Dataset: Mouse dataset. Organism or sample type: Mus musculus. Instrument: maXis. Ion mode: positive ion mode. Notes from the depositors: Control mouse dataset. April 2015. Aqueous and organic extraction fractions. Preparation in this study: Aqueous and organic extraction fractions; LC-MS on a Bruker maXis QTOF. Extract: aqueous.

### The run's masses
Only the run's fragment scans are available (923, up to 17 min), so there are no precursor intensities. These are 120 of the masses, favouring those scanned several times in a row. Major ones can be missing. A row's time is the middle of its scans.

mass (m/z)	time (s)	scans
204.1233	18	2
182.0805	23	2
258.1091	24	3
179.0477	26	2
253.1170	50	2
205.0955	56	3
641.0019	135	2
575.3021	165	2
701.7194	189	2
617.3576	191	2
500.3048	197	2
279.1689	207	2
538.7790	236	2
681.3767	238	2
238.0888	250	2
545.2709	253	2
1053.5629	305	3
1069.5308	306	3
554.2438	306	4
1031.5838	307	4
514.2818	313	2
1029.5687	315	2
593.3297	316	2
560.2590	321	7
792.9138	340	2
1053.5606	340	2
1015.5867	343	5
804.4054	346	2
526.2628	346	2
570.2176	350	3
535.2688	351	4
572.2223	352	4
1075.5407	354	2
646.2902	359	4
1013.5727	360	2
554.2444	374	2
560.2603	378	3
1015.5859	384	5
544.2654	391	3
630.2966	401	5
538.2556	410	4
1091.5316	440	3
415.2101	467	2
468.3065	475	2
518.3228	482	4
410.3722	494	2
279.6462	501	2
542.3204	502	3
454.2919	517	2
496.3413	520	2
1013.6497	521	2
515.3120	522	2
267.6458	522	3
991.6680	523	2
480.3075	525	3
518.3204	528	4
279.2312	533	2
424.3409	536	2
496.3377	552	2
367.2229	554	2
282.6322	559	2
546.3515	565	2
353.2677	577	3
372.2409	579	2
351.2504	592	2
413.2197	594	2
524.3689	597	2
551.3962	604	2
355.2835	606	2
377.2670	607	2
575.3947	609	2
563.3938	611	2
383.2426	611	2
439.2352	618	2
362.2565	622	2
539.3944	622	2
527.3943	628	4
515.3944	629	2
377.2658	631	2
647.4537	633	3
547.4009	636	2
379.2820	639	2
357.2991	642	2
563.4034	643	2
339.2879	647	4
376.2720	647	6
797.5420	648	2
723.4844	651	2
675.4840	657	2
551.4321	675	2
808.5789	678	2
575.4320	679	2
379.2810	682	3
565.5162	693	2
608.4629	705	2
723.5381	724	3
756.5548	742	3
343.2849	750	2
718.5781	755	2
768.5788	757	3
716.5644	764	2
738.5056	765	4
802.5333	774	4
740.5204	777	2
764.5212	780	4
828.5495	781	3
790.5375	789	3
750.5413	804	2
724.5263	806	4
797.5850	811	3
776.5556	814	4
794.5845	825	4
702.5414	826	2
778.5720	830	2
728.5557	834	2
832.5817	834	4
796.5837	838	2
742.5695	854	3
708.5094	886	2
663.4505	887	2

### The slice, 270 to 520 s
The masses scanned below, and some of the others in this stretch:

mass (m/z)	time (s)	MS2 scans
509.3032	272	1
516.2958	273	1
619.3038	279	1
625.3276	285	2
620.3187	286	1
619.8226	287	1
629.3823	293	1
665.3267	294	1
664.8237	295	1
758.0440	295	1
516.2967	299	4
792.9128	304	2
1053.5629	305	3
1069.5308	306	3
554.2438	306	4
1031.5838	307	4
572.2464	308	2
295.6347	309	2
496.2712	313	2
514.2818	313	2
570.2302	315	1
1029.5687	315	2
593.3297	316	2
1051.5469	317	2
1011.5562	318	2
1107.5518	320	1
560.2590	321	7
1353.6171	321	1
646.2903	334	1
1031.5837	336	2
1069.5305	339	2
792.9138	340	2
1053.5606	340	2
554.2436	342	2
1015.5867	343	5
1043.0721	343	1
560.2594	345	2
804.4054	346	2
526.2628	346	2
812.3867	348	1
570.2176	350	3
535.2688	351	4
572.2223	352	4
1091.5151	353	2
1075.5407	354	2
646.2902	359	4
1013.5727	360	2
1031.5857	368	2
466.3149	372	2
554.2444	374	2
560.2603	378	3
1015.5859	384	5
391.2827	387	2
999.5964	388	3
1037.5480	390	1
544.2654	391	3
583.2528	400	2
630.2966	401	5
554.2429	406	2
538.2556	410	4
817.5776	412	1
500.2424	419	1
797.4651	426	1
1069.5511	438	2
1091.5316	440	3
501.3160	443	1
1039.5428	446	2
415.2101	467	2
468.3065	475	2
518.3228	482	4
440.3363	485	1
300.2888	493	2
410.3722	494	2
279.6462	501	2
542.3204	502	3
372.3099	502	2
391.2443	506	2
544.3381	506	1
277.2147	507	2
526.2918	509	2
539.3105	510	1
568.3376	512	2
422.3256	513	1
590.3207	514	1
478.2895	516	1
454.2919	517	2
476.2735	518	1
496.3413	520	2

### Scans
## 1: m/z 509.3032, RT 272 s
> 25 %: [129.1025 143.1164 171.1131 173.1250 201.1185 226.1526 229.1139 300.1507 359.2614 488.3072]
Small ions: 129.1025 C6H13N2O+. No confident formula. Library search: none.

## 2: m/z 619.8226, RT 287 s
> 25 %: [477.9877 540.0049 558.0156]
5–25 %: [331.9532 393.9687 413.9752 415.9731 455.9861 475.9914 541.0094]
Likely inorganic or metal-containing ion.

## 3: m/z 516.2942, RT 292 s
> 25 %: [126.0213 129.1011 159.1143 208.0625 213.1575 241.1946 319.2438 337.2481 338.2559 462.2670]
Tentative composition C26H46NO7S+.

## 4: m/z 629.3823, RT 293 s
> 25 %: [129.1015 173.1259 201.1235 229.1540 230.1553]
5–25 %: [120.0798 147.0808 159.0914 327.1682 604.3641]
Tentative composition C29H53N6O9+. This scan alone may not settle the call.
Fragment ions: 120.0798: C8H10N+; 129.1015: C6H13N2O+; 147.0808: C10H11O+; 159.0914: C10H11N2+; 201.1235: C9H17N2O3+; 229.1540: C11H21N2O3+; 327.1682: C19H23N2O3+

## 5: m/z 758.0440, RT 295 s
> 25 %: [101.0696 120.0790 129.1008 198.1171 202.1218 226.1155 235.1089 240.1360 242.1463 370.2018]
Small ions: 101.0696 C4H9N2O+. No confident formula. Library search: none.

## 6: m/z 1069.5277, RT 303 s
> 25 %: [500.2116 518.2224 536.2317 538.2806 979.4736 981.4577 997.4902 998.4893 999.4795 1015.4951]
Mass differences fit 3 H2O to 1015.4951. No confident formula. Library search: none.

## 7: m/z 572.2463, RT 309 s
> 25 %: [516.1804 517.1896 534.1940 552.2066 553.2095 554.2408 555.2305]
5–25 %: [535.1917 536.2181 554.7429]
No confident formula. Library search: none.

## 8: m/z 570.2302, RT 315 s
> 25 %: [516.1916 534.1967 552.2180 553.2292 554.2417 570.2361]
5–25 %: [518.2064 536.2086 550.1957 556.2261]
Mass differences fit H2O to 552.2180. No confident formula. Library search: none.

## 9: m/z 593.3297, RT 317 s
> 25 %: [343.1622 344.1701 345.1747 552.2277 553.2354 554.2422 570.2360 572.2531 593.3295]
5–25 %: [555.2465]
C33H45N4O6+; most likely C33H44N4O6 as [M+H]+. No structure assigned. Much of the strong signal is not assigned to this ion.

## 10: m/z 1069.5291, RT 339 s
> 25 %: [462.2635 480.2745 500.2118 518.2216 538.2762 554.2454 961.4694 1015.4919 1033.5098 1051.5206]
Mass differences fit H2O to 1051.5206, 2 H2O to 1033.5098. No confident formula. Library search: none.

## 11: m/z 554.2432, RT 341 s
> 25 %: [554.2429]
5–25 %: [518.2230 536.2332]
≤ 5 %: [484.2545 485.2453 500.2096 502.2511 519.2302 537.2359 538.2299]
Mass differences fit H2O to 536.2332, 2 H2O to 518.2230, 3 H2O to 500.2096. No confident formula. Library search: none.

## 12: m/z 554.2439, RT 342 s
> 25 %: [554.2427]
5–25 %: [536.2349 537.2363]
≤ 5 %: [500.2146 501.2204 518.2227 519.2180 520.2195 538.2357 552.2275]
Mass differences fit H2O to 536.2349, 2 H2O to 518.2227, 3 H2O to 500.2146. No confident formula. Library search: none.

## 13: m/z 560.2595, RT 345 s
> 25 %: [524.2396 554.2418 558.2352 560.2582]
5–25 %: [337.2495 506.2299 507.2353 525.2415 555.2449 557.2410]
Mass differences fit 2 H2O to 524.2396, 3 H2O to 506.2299. No confident formula. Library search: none.

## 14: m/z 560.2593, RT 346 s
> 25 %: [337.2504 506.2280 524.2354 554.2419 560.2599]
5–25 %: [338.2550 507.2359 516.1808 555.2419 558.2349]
Mass differences fit 3 H2O to 506.2280. No confident formula. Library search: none.

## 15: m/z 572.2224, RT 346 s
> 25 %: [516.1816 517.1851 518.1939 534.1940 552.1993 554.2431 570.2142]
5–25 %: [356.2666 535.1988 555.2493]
No confident formula. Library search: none.

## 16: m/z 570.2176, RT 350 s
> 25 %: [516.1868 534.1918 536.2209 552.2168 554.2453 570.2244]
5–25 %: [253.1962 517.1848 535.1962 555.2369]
Mass differences fit 3 H2O to 516.1868. No confident formula. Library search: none.

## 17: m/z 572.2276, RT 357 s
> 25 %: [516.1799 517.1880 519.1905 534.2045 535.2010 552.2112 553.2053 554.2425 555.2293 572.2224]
No confident formula. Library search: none.

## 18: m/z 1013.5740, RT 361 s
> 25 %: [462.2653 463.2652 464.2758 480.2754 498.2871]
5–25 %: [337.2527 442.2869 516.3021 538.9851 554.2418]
Tentative composition C52H89N2O13S2+. This ion alone may not settle the call.

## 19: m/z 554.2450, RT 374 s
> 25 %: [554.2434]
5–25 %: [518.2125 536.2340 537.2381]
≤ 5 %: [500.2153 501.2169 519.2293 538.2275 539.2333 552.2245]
Mass differences fit H2O to 536.2340, 3 H2O to 500.2153. No confident formula. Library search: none.

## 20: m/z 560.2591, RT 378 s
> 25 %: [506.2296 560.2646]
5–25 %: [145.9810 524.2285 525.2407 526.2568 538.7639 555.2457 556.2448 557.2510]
Mass differences fit 3 H2O to 506.2296. No confident formula. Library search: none.

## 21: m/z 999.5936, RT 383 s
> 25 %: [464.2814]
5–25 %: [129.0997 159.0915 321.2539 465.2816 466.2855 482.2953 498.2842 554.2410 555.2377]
Tentative composition C52H91N2O12S2+.
Fragment ions: 159.0915: C10H11N2+

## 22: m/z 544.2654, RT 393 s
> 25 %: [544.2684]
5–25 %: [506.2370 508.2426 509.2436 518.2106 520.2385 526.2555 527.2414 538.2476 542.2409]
Tentative composition C31H39NNaO6+.

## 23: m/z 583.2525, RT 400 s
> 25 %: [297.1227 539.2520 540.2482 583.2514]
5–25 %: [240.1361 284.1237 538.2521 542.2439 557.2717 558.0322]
Tentative composition C33H35N4O6+.
Fragment ions: 284.1237: C12H18N3O5+; 297.1227: C17H17N2O3+; 538.2521: C32H34N4O4+•; 540.2482: C32H34N3O5+ (HNCO lost); 583.2514: precursor

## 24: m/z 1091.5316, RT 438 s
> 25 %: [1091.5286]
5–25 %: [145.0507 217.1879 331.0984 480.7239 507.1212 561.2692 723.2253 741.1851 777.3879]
Tentative composition C54H84NaO21+. This scan alone may not settle the call.

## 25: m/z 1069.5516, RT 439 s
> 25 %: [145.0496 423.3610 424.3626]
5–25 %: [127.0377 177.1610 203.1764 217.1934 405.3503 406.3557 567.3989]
Likely Soyasaponin bg, CC1=C(O)C(=O)CC(OC2CC(C)(C)CC3C4=CCC5C6(C)CCC(OC7OC(C(=O)O)C(O)C(O)C7OC7OC(CO)C(O)C(O)C7OC7OC(C)C(O)C(O)C7O)C(C)(CO)C6CCC5(C)C4(C)CCC23C)O1 or a close isomer (C54H84O21, [M+H]+).
Fragment ions: 127.0377: C6H7O3+; 145.0496: C6H9O4+; 217.1934: C16H25+; 405.3503: C30H45+; 406.3557: C30H46+•; 423.3610: C30H47O+

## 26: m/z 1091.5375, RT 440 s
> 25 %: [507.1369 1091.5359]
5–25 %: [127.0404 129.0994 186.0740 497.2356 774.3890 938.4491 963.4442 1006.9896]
Elutes with scan 25, and together they fit one molecule, C54H84O21, as [M+H]+ there and [M+Na]+ here. The ion is then C54H84NaO21+.

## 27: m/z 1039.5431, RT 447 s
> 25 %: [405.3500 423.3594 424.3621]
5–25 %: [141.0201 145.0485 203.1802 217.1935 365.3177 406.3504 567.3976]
Likely 3-Rha(1-2)Ara(1-2)GluA-22-DDMP Soyasaponenol B (NMR), CC1=C(O)C(=O)CC(OC2CC(C)(C)CC3C4=CCC5C6(C)CCC(OC7OC(C(=O)O)C(O)C(O)C7OC7OCC(O)C(O)C7OC7OC(C)C(O)C(O)C7O)C(C)(CO)C6CCC5(C)C4(C)CCC23C)O1 or a close isomer (C53H82O20, [M+H]+). This scan alone may not settle the call.
Possible structures for C53H82O20 [M+H]+ (probability): 0.38 3-Rha(1-2)Ara(1-2)GluA-22-DDMP Soyasaponenol B (NMR), CC1=C(O)C(=O)CC(OC2CC(C)(C)CC3C4=CCC5C6(C)CCC(OC7OC(C(=O)O)C(O)C(O)C7OC7OCC(O)C(O)C7OC7OC(C)C(O)C(O)C7O)C(C)(CO)C6CCC5(C)C4(C)CCC23C)O1; 0.62 something else
Fragment ions: 145.0485: C6H9O4+; 217.1935: C16H25+; 365.3177: C27H41+; 405.3500: C30H45+; 423.3594: C30H47O+

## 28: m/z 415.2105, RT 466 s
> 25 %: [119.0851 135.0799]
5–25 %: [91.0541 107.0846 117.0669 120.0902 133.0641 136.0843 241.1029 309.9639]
C24H31O6+; most likely C24H30O6 as [M+H]+. No structure assigned.
Fragment ions: 91.0541: C7H7+; 107.0846: C8H11+; 119.0851: C9H11+; 133.0641: C9H9O+; 135.0799: C9H11O+

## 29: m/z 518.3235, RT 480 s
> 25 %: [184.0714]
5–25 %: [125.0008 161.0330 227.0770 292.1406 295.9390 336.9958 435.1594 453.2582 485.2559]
Tentative composition C26H49NO7P+. Class: Glycerophospholipids.

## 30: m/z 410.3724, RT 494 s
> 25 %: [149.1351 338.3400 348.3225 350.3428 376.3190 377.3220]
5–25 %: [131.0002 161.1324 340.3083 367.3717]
Small ions: 161.1324 C12H17+. No confident formula. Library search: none.

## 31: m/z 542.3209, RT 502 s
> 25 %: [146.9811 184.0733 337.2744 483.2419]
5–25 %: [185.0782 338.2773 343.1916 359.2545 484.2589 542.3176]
Tentative composition C26H50NNaO7P+. Class: Glycerophospholipids.
Fragment ions: 146.9811: C2H5NaO4P+; 337.2744: C21H37O3+; 542.3176: precursor

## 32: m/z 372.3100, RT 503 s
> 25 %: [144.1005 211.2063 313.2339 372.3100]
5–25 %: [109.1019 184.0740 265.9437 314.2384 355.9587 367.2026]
Ion formula C21H42NO4+; adduct and structure open.

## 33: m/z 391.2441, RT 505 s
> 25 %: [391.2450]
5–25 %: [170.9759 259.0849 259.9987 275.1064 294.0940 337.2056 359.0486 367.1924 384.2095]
Tentative composition C21H36NaO5+. This scan alone may not settle the call.

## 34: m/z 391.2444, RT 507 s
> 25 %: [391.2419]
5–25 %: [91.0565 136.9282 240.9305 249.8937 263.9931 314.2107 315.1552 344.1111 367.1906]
Tentative composition C21H36NaO5+. This scan alone may not settle the call. Much of the strong signal is not assigned to this ion.

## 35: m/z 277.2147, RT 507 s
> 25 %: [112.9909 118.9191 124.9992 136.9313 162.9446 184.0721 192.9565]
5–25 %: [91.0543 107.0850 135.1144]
Small ions: 107.0850 C8H11+, 91.0543 C7H7+. Possible markers: 91.0543 (benzyl or tropylium). No confident formula. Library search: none.

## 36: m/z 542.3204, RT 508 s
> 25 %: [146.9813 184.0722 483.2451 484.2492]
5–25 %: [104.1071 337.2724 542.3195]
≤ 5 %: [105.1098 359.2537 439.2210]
C26H50NNaO7P+; most likely C26H50NO7P as [M+Na]+. No structure assigned. Class: Glycerophospholipids.
Fragment ions: 104.1071: C5H14NO+; 146.9813: C2H5NaO4P+; 359.2537: C21H36NaO3+ (C5H14NO4P lost); 439.2210: C21H37NaO6P+ (C5H13NO lost); 483.2451: C23H41NaO7P+ (C3H9N lost); 542.3195: precursor

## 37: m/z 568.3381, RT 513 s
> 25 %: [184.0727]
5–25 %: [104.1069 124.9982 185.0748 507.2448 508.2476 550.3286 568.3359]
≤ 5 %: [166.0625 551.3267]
Probably LPC 22:6, C30H50NO7P, as [M+H]+.
Fragment ions: 104.1069: C5H14NO+; 166.0625: C5H13NO3P+; 184.0727: C5H15NO4P+; 550.3286: C30H49NO6P+ (H2O lost); 568.3359: precursor

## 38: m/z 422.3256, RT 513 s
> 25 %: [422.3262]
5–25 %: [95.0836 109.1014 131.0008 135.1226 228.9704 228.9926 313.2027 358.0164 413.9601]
Tentative composition C25H44NO4+.

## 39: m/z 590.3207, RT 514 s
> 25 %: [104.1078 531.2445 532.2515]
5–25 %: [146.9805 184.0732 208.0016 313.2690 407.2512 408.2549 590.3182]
Appears at about the same time as scan 37, and together they fit one molecule, C30H50NO7P, as [M+H]+ there and [M+Na]+ here. A weak lead: LPC 22:6, C30H50NO7P, [M+Na]+.
Fragment ions: 146.9805: C2H5NaO4P+; 531.2445: C27H41NaO7P+ (C3H9N lost); 532.2515: C27H42NaO7P+•; 590.3182: precursor

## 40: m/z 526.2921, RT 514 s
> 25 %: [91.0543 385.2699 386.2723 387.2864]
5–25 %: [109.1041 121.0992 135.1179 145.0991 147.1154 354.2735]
Tentative composition C27H45NO7P+.

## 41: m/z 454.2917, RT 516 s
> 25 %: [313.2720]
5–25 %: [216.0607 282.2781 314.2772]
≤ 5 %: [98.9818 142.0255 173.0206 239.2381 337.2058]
[M+H]+ of LPE 16:0, C21H44NO7P (rule-based lipid annotation).
Fragment ions: 282.2781: C18H36NO+ (C3H9O6P lost); 313.2720: C19H37O3+ (C2H8NO4P lost)

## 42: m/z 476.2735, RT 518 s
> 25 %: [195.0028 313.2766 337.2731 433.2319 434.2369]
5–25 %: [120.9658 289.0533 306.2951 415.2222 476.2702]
Appears at about the same time as scan 41, and the two masses fit one molecule, C21H44NO7P, as [M+H]+ there and [M+Na]+ here. Probably LPE 16:0, C21H44NO7P, as [M+Na]+.
Fragment ions: 195.0028: C3H9NaO6P+; 415.2222: C19H37NaO6P+ (C2H7NO lost); 433.2319: C19H39NaO7P+ (C2H5N lost); 476.2702: precursor

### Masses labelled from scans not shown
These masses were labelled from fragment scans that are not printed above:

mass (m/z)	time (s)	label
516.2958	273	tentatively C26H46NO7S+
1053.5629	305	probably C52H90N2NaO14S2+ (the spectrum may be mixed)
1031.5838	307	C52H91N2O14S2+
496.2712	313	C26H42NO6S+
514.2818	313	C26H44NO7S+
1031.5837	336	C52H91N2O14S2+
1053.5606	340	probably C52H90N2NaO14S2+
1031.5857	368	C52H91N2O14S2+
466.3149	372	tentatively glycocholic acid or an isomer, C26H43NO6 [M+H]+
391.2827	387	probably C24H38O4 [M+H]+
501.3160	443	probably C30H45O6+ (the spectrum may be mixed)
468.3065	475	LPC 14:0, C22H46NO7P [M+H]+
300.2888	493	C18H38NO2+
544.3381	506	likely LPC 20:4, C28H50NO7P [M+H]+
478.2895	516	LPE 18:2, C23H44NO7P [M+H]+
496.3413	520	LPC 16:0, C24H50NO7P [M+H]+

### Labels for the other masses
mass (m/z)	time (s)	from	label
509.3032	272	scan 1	unassigned
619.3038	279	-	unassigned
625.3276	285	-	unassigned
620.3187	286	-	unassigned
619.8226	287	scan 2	probably an inorganic or metal-containing ion
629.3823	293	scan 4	tentatively C29H53N6O9+
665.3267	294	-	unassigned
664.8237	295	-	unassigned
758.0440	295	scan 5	unassigned
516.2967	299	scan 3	tentatively C26H46NO7S+
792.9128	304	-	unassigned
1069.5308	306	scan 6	unassigned
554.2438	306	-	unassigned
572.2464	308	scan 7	unassigned
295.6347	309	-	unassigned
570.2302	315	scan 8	unassigned
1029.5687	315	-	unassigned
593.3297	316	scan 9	probably C33H44N4O6 [M+H]+ (the spectrum may be mixed)
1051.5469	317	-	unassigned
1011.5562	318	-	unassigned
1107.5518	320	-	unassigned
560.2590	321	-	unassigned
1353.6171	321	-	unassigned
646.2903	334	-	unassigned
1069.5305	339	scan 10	unassigned
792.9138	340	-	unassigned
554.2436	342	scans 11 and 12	unassigned
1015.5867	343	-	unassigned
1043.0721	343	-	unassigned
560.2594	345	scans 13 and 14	unassigned
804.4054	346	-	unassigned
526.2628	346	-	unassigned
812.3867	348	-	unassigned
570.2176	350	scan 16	unassigned
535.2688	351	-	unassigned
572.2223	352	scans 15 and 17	unassigned
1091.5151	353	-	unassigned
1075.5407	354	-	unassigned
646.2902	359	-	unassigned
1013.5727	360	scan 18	tentatively C52H89N2O13S2+
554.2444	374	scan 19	unassigned
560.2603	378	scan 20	unassigned
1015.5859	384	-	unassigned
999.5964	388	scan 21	tentatively C52H91N2O12S2+
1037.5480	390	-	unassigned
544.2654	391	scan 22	tentatively C31H39NNaO6+
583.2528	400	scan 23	tentatively C33H35N4O6+
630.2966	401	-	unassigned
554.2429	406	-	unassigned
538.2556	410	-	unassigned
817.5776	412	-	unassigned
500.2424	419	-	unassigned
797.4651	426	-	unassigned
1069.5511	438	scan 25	likely Soyasaponin bg or an isomer, C54H84O21 [M+H]+
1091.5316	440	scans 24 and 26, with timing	probably [M+Na]+ of the molecule that gives 1069.5511 (likely Soyasaponin bg or an isomer)
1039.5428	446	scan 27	likely 3-Rha(1-2)Ara(1-2)GluA-22-DDMP Soyasaponenol B (NMR) or an isomer, C53H82O20 [M+H]+
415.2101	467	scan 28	probably C24H30O6 [M+H]+
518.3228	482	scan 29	tentatively C26H49NO7P+
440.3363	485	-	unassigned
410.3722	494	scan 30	unassigned
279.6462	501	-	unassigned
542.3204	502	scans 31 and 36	probably C26H50NO7P [M+Na]+
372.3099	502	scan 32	probably C21H42NO4+
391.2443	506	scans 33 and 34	tentatively C21H36NaO5+
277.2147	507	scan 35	unassigned
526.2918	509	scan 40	tentatively C27H45NO7P+
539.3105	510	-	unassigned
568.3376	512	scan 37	likely LPC 22:6, C30H50NO7P [M+H]+
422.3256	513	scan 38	tentatively C25H44NO4+
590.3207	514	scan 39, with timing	probably [M+Na]+ of the molecule that gives 568.3376 (likely LPC 22:6)
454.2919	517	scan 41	LPE 16:0, C21H44NO7P [M+H]+
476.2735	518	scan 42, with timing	probably [M+Na]+ of the molecule that gives 454.2919 (LPE 16:0)

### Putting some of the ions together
- At 438 s, 2 masses probably come from one molecule, likely Soyasaponin bg or an isomer (C54H84O21): 1069.5511 [M+H]+ and 1091.5316 [M+Na]+.
- At 512 s, 2 masses probably come from one molecule, likely LPC 22:6 (C30H50NO7P): 568.3376 [M+H]+ and 590.3207 [M+Na]+.
- At 517 s, 2 masses probably come from one molecule, LPE 16:0 (C21H44NO7P): 454.2919 [M+H]+ and 476.2735 [M+Na]+.